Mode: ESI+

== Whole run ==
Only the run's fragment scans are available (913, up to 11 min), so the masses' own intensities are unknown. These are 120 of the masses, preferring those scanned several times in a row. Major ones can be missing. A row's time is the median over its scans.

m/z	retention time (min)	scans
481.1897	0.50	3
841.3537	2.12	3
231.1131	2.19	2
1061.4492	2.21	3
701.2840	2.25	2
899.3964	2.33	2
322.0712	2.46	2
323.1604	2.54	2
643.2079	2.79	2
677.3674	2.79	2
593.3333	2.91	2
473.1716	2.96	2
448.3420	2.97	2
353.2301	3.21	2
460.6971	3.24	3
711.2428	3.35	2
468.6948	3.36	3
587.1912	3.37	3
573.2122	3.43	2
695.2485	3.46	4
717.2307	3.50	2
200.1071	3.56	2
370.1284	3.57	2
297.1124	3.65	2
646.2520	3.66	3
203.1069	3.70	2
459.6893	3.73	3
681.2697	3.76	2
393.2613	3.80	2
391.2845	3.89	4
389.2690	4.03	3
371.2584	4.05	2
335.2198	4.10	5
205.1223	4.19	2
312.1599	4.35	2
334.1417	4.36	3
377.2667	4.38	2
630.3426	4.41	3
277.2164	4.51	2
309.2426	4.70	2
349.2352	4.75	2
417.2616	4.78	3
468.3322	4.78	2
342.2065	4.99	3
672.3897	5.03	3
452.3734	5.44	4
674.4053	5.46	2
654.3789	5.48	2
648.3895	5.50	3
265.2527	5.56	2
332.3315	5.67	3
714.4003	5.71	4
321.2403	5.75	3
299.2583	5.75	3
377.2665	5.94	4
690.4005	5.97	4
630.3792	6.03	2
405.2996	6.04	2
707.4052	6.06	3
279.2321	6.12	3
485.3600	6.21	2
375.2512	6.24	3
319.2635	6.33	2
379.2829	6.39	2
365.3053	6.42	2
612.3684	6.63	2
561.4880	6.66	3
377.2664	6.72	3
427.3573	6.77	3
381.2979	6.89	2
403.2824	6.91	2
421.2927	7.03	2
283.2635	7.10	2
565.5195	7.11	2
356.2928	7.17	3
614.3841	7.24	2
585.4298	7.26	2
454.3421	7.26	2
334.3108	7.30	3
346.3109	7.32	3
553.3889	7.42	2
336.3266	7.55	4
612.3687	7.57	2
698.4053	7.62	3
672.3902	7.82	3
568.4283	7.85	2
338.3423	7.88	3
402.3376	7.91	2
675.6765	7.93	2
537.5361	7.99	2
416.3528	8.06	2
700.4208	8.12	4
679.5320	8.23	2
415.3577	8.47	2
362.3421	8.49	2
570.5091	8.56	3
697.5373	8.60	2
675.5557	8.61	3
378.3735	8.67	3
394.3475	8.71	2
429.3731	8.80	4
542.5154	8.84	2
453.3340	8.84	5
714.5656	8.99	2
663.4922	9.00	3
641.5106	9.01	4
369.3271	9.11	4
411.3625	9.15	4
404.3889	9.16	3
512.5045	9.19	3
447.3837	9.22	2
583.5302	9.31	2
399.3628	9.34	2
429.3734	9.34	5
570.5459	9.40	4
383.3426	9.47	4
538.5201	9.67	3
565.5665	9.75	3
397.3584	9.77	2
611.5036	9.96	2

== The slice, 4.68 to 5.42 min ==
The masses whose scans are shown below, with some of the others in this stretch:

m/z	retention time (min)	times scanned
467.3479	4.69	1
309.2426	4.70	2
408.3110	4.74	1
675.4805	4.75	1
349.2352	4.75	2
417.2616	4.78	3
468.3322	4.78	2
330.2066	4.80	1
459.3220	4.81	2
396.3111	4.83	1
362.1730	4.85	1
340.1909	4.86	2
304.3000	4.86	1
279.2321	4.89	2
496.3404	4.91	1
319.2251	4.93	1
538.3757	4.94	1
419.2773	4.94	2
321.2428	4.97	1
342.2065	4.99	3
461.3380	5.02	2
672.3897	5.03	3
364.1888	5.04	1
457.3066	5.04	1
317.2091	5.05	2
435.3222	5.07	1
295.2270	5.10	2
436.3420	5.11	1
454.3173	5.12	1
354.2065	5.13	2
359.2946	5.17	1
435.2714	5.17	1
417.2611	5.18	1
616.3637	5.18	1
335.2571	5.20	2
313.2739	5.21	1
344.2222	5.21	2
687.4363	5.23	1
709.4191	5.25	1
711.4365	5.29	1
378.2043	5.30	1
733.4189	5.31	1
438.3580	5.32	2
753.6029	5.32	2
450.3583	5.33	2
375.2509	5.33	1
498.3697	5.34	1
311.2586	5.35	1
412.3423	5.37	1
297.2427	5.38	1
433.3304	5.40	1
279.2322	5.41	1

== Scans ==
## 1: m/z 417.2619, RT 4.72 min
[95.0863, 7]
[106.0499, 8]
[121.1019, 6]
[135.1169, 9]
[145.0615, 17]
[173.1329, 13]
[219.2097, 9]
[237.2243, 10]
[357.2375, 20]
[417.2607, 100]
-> Tentative composition C23H38NaO5+.

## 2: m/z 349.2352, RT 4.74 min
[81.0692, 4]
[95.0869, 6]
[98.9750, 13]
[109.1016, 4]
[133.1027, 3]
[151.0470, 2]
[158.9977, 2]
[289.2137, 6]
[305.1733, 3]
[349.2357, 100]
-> Ion formula C19H34NaO4+; adduct and structure open. This ion alone may not settle the call.

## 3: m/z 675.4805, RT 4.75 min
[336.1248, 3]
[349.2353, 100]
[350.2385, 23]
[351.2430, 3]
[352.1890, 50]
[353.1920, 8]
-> Tentative composition C38H68NaO8+. (p = 0.64).
Fragment ions:
- 349.2353 C19H34NaO4+
- 352.1890 C19H28O6+•

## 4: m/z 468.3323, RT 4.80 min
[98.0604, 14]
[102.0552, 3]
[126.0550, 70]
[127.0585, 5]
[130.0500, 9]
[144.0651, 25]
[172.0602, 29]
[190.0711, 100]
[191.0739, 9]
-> Low-mass fragments fit 130.0500 C5H8NO3+, 126.0550 C6H8NO2+, 98.0604 C5H8NO+.

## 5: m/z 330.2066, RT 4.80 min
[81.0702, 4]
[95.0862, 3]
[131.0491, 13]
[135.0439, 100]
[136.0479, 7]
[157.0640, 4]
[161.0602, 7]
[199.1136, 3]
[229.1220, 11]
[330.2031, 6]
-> Ion formula C20H28NO3+; adduct and structure open. (p = 1.00).
Fragment ions:
- 131.0491 C9H7O+
- 135.0439 C8H7O2+
- 161.0602 C10H9O2+
- 229.1220 C15H17O2+
- 330.2031 C20H28NO3+ precursor

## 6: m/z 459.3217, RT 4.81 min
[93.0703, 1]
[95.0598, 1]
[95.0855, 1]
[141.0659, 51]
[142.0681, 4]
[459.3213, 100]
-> Tentative formulas, best first: C27H43N2O4+ 0.80. Top candidate: [M+H]+ of C27H42N2O4. Low-mass fragments fit 141.0659 C6H9N2O2+.

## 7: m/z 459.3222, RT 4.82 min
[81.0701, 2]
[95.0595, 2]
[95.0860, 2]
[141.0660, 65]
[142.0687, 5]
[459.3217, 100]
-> Tentative formulas, best first: C27H43N2O4+ 0.80. Top candidate: [M+H]+ of C27H42N2O4. Low-mass fragments fit 141.0660 C6H9N2O2+.

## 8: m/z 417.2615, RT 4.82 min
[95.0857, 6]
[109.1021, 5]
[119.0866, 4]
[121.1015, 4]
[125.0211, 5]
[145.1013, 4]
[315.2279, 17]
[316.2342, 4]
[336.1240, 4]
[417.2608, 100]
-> Tentative composition C23H38NaO5+.

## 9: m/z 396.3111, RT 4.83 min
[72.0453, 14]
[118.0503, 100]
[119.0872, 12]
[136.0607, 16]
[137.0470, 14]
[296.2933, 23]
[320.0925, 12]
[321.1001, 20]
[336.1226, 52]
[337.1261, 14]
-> Ion formula C23H42NO4+; adduct and structure open. (p = 0.97).
Fragment ions:
- 72.0453 C3H6NO+
- 118.0503 C4H8NO3+
- 136.0607 C4H10NO4+
- 137.0470 C7H7NO2+•

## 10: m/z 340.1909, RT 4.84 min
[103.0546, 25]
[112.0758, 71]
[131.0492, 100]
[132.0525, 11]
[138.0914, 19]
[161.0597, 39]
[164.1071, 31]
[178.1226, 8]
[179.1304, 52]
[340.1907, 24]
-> Ion formula C21H26NO3+; adduct and structure open. (p = 0.99).
Fragment ions:
- 103.0546 C8H7+
- 112.0758 C6H10NO+
- 131.0492 C9H7O+
- 138.0914 C8H12NO+
- 161.0597 C10H9O2+
- 164.1071 C10H14NO+
- 178.1226 C11H16NO+
- 179.1304 C11H17NO+•
- 340.1907 C21H26NO3+ precursor

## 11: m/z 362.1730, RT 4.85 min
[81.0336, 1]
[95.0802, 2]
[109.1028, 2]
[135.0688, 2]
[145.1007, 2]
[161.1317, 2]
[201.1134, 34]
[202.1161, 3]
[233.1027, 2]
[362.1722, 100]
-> Tentatively Dehydropipernonaline, O=C(C=CC=CCCC=Cc1ccc2c(c1)OCO2)N1CCCCC1 (C21H25NO3, [M+Na]+). This ion alone may not settle the call. (p = 0.58).
Fragment ions:
- 81.0336 C5H5O+
- 145.1007 C11H13+
- 201.1134 C11H16NNaO+•
- 362.1722 C21H25NNaO3+ precursor

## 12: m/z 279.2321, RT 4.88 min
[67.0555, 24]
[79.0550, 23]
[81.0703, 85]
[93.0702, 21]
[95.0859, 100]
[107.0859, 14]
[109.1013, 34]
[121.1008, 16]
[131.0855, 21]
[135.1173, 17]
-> Probably FA 18:3, C18H30O2, as [M+H]+. (p = 0.82).
Fragment ions:
- 79.0550 C6H7+
- 81.0703 C6H9+
- 93.0702 C7H9+
- 95.0859 C7H11+
- 107.0859 C8H11+
- 109.1013 C8H13+
- 121.1008 C9H13+
- 131.0855 C10H11+
- 135.1173 C10H15+

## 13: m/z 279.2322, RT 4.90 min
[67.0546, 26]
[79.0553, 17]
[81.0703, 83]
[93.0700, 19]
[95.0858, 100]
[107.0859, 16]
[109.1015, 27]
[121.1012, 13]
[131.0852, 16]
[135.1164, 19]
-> Probably FA 18:3, C18H30O2, as [M+H]+. (p = 0.82).
Fragment ions:
- 67.0546 C5H7+
- 79.0553 C6H7+
- 81.0703 C6H9+
- 93.0700 C7H9+
- 95.0858 C7H11+
- 107.0859 C8H11+
- 109.1015 C8H13+
- 121.1012 C9H13+
- 131.0852 C10H11+
- 135.1164 C10H15+

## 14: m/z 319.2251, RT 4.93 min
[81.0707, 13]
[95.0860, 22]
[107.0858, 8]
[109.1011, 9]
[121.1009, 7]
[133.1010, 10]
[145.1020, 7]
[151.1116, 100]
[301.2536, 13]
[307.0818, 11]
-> Low-mass fragments fit 151.1116 C10H15O+, 133.1010 C10H13+, 121.1009 C9H13+, 109.1011 C8H13+, 107.0858 C8H11+, 95.0860 C7H11+.

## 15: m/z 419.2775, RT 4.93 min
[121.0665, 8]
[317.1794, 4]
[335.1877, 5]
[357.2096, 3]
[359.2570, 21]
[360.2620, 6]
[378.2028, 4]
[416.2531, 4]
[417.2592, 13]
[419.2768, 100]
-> Tentative composition C23H40NaO5+.

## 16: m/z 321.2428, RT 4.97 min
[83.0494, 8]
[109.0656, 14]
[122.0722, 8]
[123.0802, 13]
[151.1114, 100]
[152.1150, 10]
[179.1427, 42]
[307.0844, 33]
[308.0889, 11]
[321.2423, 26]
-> Ion formula C20H33O3+; adduct and structure open. (p = 1.00).
Fragment ions:
- 83.0494 C5H7O+
- 109.0656 C7H9O+
- 123.0802 C8H11O+
- 151.1114 C10H15O+
- 179.1427 C12H19O+
- 321.2423 C20H33O3+ precursor

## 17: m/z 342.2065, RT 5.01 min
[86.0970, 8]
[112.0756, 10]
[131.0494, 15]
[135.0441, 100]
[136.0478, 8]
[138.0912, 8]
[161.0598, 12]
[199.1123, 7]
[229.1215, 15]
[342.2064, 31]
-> [M+H]+ of Pipernonaline (C21H27NO3); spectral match. C1CCCN(C(=O)C=CCCCCC=Cc2ccc3c(c2)OCO3)C1.
Fragment ions:
- 86.0970 C5H12N+
- 112.0756 C6H10NO+
- 131.0494 C9H7O+
- 135.0441 C8H7O2+
- 138.0912 C8H12NO+
- 161.0598 C10H9O2+
- 199.1123 C14H15O+
- 342.2064 C21H28NO3+ precursor

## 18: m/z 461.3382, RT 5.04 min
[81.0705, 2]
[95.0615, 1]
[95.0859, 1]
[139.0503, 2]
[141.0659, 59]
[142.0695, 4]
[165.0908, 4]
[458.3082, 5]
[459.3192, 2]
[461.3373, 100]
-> Tentative composition C27H45N2O4+. (p = 0.51).
Fragment ions:
- 141.0659 C6H9N2O2+
- 165.0908 C10H13O2+
- 461.3373 C27H45N2O4+ precursor

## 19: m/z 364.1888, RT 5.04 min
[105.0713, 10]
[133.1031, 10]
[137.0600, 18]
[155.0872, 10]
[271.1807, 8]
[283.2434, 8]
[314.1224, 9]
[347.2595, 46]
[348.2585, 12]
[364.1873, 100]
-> Comes out with scan 17, and together they fit one molecule, C21H27NO3, as [M+H]+ there and [M+Na]+ here. That would make the ion C21H27NNaO3+.

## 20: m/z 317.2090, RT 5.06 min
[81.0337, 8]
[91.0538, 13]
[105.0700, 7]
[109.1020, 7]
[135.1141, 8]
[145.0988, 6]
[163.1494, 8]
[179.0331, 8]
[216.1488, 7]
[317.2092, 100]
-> Tentative composition C18H30NaO3+. (p = 0.55).
Fragment ions:
- 81.0337 C5H5O+
- 91.0538 C7H7+
- 105.0700 C8H9+
- 109.1020 C8H13+
- 163.1494 C12H19+
- 317.2092 C18H30NaO3+ precursor

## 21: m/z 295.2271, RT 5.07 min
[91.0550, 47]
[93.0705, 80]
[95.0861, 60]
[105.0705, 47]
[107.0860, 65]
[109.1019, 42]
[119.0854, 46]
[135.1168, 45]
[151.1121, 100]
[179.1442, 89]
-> C18H31O3+; most likely C18H30O3 as [M+H]+. No structure assigned. (p = 0.81).
Fragment ions:
- 91.0550 C7H7+
- 93.0705 C7H9+
- 95.0861 C7H11+
- 105.0705 C8H9+
- 107.0860 C8H11+
- 109.1019 C8H13+
- 119.0854 C9H11+
- 135.1168 C10H15+
- 151.1121 C10H15O+
- 179.1442 C12H19O+

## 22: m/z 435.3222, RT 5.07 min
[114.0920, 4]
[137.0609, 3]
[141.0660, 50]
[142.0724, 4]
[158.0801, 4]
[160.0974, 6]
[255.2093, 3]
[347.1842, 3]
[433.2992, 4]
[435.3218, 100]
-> Tentative composition C25H43N2O4+. (p = 0.53).
Fragment ions:
- 114.0920 C6H12NO+
- 137.0609 C8H9O2+
- 141.0660 C6H9N2O2+
- 160.0974 C7H14NO3+
- 435.3218 C25H43N2O4+ precursor

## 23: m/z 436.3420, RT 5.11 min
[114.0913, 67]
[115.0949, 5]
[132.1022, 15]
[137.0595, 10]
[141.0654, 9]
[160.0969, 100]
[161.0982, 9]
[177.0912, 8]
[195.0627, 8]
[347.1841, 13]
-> Tentative formulas, best first: C26H46NO4+ 0.82. Top candidate: [M+H]+ of C26H45NO4. Assuming C26H46NO4+: fragments: 177.0912 C11H13O2+, 160.0969 C7H14NO3+, 137.0595 C8H9O2+, 132.1022 C6H14NO2+, 114.0913 C6H12NO+.

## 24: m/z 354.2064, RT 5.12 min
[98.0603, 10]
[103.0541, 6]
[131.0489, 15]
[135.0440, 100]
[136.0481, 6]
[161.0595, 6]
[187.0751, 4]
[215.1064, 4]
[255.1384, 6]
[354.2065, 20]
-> Ion formula C22H28NO3+; adduct and structure open. (p = 1.00).
Fragment ions:
- 98.0603 C5H8NO+
- 103.0541 C8H7+
- 131.0489 C9H7O+
- 135.0440 C8H7O2+
- 161.0595 C10H9O2+
- 187.0751 C12H11O2+
- 255.1384 C17H19O2+ (loss of C5H9NO)
- 354.2065 C22H28NO3+ precursor

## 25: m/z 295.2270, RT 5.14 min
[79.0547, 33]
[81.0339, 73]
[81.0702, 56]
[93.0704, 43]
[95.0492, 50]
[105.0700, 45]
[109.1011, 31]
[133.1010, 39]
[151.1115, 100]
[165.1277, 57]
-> Probably FA 18:3;O, C18H30O3, as [M+H]+. (p = 0.70).
Fragment ions:
- 79.0547 C6H7+
- 81.0339 C5H5O+
- 81.0702 C6H9+
- 93.0704 C7H9+
- 95.0492 C6H7O+
- 105.0700 C8H9+
- 109.1011 C8H13+
- 133.1010 C10H13+
- 151.1115 C10H15O+
- 165.1277 C11H17O+

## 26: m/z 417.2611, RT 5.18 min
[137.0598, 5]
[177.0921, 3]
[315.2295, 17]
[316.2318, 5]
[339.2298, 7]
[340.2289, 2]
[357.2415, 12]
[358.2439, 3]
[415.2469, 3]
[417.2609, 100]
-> C23H38NaO5+; most likely C23H38O5 as [M+Na]+. No structure assigned. (p = 0.92).
Fragment ions:
- 137.0598 C8H9O2+
- 177.0921 C11H13O2+
- 315.2295 C19H32NaO2+
- 339.2298 C21H32NaO2+ (loss of C2H6O3)
- 357.2415 C21H34NaO3+ (loss of C2H4O2)
- 417.2609 C23H38NaO5+ precursor

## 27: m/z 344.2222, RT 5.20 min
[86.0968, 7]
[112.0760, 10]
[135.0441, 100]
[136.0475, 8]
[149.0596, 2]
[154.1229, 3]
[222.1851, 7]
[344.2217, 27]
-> [M+H]+ of Piperolein B (C21H29NO3); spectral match. C(=CCCCCCCC(=O)N1CCCCC1)c1ccc2c(c1)OCO2.
Fragment ions:
- 86.0968 C5H12N+
- 112.0760 C6H10NO+
- 135.0441 C8H7O2+
- 154.1229 C9H16NO+
- 222.1851 C14H24NO+
- 344.2217 C21H30NO3+ precursor

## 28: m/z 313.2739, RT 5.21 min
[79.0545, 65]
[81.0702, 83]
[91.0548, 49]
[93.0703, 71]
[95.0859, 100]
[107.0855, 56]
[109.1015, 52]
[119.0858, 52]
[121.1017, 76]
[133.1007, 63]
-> C19H37O3+; most likely C19H36O3 as [M+H]+. No structure assigned. (p = 0.77).
Fragment ions:
- 79.0545 C6H7+
- 81.0702 C6H9+
- 91.0548 C7H7+
- 93.0703 C7H9+
- 95.0859 C7H11+
- 107.0855 C8H11+
- 109.1015 C8H13+
- 119.0858 C9H11+
- 121.1017 C9H13+
- 133.1007 C10H13+

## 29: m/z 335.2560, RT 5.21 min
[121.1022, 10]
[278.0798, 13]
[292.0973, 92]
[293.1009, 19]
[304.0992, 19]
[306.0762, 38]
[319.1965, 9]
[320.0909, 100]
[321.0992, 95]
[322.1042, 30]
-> Appears at about the same time as scan 28, and together they fit one molecule, C19H36O3, as [M+H]+ there and [M+Na]+ here. So this ion is probably C19H36NaO3+.

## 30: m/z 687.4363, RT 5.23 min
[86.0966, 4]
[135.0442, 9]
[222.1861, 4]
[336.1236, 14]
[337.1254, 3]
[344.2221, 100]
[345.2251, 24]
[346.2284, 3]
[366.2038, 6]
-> Comes out with scan 27, and together they fit one molecule, C21H29NO3, as [M+H]+ there and [2M+H]+ here. So this ion is probably C42H59N2O6+.
Fragment ions:
- 135.0442 C8H7O2+
- 222.1861 C14H24NO+
- 336.1236 C20H18NO4+
- 344.2221 C21H30NO3+

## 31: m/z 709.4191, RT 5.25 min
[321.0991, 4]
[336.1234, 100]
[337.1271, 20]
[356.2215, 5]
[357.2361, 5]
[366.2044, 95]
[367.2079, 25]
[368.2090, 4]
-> Appears at about the same time as scan 27, and the two masses fit one molecule, C21H29NO3, as [M+H]+ there and [2M+Na]+ here. That would make the ion C42H58N2NaO6+.
Fragment ions:
- 336.1234 C20H18NO4+
- 356.2215 C22H30NO3+
- 357.2361 C16H34N2NaO5+
- 366.2044 C21H29NNaO3+

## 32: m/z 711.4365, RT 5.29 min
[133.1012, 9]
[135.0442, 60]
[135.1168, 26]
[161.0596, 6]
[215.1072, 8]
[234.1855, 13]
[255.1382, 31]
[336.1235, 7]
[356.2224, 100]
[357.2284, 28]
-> The ion at 356.2224 would be the monomer if this is a proton-bound dimer. Low-mass fragments fit 135.1168 C10H15+, 133.1012 C10H13+.

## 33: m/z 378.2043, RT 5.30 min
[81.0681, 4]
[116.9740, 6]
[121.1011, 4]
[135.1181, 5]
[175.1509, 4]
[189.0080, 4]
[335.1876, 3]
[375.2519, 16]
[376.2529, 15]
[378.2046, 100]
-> Ion formula C22H29NNaO3+; adduct and structure open. This ion alone may not settle the call.

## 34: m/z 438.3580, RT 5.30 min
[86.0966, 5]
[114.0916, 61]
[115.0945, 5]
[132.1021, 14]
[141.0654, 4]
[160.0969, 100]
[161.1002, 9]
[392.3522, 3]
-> C26H48NO4+; most likely C26H47NO4 as [M+H]+. No structure assigned. (p = 0.86).
Fragment ions:
- 86.0966 C5H12N+
- 114.0916 C6H12NO+
- 132.1021 C6H14NO2+
- 160.0969 C7H14NO3+

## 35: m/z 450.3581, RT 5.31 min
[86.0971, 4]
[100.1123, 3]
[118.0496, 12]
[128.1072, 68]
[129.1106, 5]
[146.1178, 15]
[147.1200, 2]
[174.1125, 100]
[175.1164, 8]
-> Tentative composition C27H48NO4+. (p = 0.60).
Fragment ions:
- 86.0971 C5H12N+
- 118.0496 C4H8NO3+
- 128.1072 C7H14NO+
- 146.1178 C7H16NO2+
- 174.1125 C8H16NO3+

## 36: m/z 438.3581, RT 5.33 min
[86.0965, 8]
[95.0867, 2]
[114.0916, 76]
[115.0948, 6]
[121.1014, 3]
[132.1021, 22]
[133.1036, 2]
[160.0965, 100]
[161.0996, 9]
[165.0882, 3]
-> C26H48NO4+; most likely C26H47NO4 as [M+H]+. No structure assigned. (p = 0.85).
Fragment ions:
- 86.0965 C5H12N+
- 114.0916 C6H12NO+
- 132.1021 C6H14NO2+
- 160.0965 C7H14NO3+

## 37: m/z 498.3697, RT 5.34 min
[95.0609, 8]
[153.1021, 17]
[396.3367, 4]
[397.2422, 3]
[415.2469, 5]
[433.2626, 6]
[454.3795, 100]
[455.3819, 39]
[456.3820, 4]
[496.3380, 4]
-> Tentative composition C30H48N3O3+. (p = 0.65).
Fragment ions:
- 95.0609 C5H7N2+
- 153.1021 C8H13N2O+
- 396.3367 C26H42N3+
- 454.3795 C29H48N3O+ (loss of CO2)

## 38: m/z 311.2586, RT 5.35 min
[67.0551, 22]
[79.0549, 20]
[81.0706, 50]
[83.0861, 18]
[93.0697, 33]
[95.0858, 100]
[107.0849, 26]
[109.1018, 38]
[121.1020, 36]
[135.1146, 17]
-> Ion formula C19H35O3+; adduct and structure open. (p = 1.00). Class: Fatty Acyls.
Fragment ions:
- 67.0551 C5H7+
- 79.0549 C6H7+
- 81.0706 C6H9+
- 83.0861 C6H11+
- 93.0697 C7H9+
- 95.0858 C7H11+
- 107.0849 C8H11+
- 109.1018 C8H13+
- 121.1020 C9H13+

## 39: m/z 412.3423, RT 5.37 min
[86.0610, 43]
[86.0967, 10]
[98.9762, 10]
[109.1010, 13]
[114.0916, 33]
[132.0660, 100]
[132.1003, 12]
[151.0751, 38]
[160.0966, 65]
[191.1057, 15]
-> Tentative composition C24H46NO4+. (p = 0.77). Class: Carboxylic acids and derivatives.
Fragment ions:
- 86.0610 C4H8NO+
- 86.0967 C5H12N+
- 109.1010 C8H13+
- 114.0916 C6H12NO+
- 132.0660 C5H10NO3+
- 151.0751 C9H11O2+
- 160.0966 C7H14NO3+

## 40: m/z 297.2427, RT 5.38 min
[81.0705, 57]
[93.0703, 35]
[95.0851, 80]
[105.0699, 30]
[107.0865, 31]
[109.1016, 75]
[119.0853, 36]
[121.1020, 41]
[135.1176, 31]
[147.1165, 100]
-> C18H33O3+; most likely C18H32O3 as [M+H]+. No structure assigned. (p = 0.85).
Fragment ions:
- 81.0705 C6H9+
- 93.0703 C7H9+
- 95.0851 C7H11+
- 105.0699 C8H9+
- 107.0865 C8H11+
- 109.1016 C8H13+
- 119.0853 C9H11+
- 121.1020 C9H13+
- 135.1176 C10H15+
- 147.1165 C11H15+

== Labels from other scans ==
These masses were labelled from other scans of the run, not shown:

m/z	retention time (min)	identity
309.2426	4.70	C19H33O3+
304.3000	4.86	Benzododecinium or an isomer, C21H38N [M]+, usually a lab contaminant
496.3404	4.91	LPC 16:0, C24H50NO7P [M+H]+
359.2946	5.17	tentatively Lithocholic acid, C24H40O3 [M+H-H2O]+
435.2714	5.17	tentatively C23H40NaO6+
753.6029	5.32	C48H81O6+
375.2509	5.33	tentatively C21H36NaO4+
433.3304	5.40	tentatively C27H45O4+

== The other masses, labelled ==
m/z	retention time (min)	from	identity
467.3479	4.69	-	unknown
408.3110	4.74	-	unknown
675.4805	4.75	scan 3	tentatively C38H68NaO8+
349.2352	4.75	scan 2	probably C19H34NaO4+
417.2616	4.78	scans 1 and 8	tentatively C23H38NaO5+
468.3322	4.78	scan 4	unknown
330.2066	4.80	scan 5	C20H28NO3+
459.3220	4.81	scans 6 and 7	unknown
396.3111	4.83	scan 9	C23H42NO4+
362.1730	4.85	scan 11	tentatively Dehydropipernonaline, C21H25NO3 [M+Na]+
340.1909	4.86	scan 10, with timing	probably [M+H]+ of the molecule that gives 362.1730 (tentatively Dehydropipernonaline)
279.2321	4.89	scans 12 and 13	likely FA 18:3, C18H30O2 [M+H]+
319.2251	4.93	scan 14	unknown
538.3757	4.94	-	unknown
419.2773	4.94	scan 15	tentatively C23H40NaO5+
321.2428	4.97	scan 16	C20H33O3+
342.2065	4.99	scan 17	putatively Pipernonaline, C21H27NO3 [M+H]+
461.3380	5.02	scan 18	tentatively C27H45N2O4+
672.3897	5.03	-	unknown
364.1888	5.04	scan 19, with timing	probably [M+Na]+ of the molecule that gives 342.2065 (putatively Pipernonaline)
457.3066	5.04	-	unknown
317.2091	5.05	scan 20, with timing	probably [M+Na]+ of the molecule that gives 295.2270 (likely FA 18:3;O)
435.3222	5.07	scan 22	tentatively C25H43N2O4+
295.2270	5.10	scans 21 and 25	likely FA 18:3;O, C18H30O3 [M+H]+
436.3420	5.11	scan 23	unknown
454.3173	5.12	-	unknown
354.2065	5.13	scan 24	C22H28NO3+
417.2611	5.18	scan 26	probably C23H38O5 [M+Na]+
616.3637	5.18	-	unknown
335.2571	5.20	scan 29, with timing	probably [M+Na]+ of the molecule that gives 313.2739 (C19H36O3)
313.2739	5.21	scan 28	probably C19H36O3 [M+H]+
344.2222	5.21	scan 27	putatively Piperolein B, C21H29NO3 [M+H]+
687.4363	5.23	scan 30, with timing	probably [2M+H]+ of the molecule that gives 344.2222 (putatively Piperolein B)
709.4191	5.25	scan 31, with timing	probably [2M+Na]+ of the molecule that gives 344.2222 (putatively Piperolein B)
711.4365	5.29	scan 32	unknown
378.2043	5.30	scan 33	probably C22H29NNaO3+
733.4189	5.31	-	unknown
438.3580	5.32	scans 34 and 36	probably C26H47NO4 [M+H]+
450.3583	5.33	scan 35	tentatively C27H48NO4+
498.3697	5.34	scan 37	tentatively C30H48N3O3+
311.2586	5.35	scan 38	C19H35O3+
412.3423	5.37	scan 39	tentatively C24H46NO4+
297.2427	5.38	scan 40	probably C18H32O3 [M+H]+
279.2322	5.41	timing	probably [M+H-H2O]+ of the molecule that gives 297.2427 (C18H32O3)

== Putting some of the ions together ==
- At 4.85 min, 2 masses probably come from one molecule, tentatively Dehydropipernonaline (C21H25NO3): 362.1730 [M+Na]+ and 340.1909 [M+H]+.
- At 4.99 min, 2 masses probably come from one molecule, putatively Pipernonaline (C21H27NO3): 342.2065 [M+H]+ and 364.1888 [M+Na]+.
- At 5.10 min, 2 masses probably come from one molecule, likely FA 18:3;O (C18H30O3): 295.2270 [M+H]+ and 317.2091 [M+Na]+.
- At 5.21 min, 2 masses probably come from one molecule, C19H36O3: 313.2739 [M+H]+ and 335.2571 [M+Na]+.
- At 5.21 min, 3 masses probably come from one molecule, putatively Piperolein B (C21H29NO3): 344.2222 [M+H]+, 687.4363 [2M+H]+ and 709.4191 [2M+Na]+.
- At 5.38 min, 2 masses probably come from one molecule, C18H32O3: 297.2427 [M+H]+ and 279.2322 [M+H-H2O]+.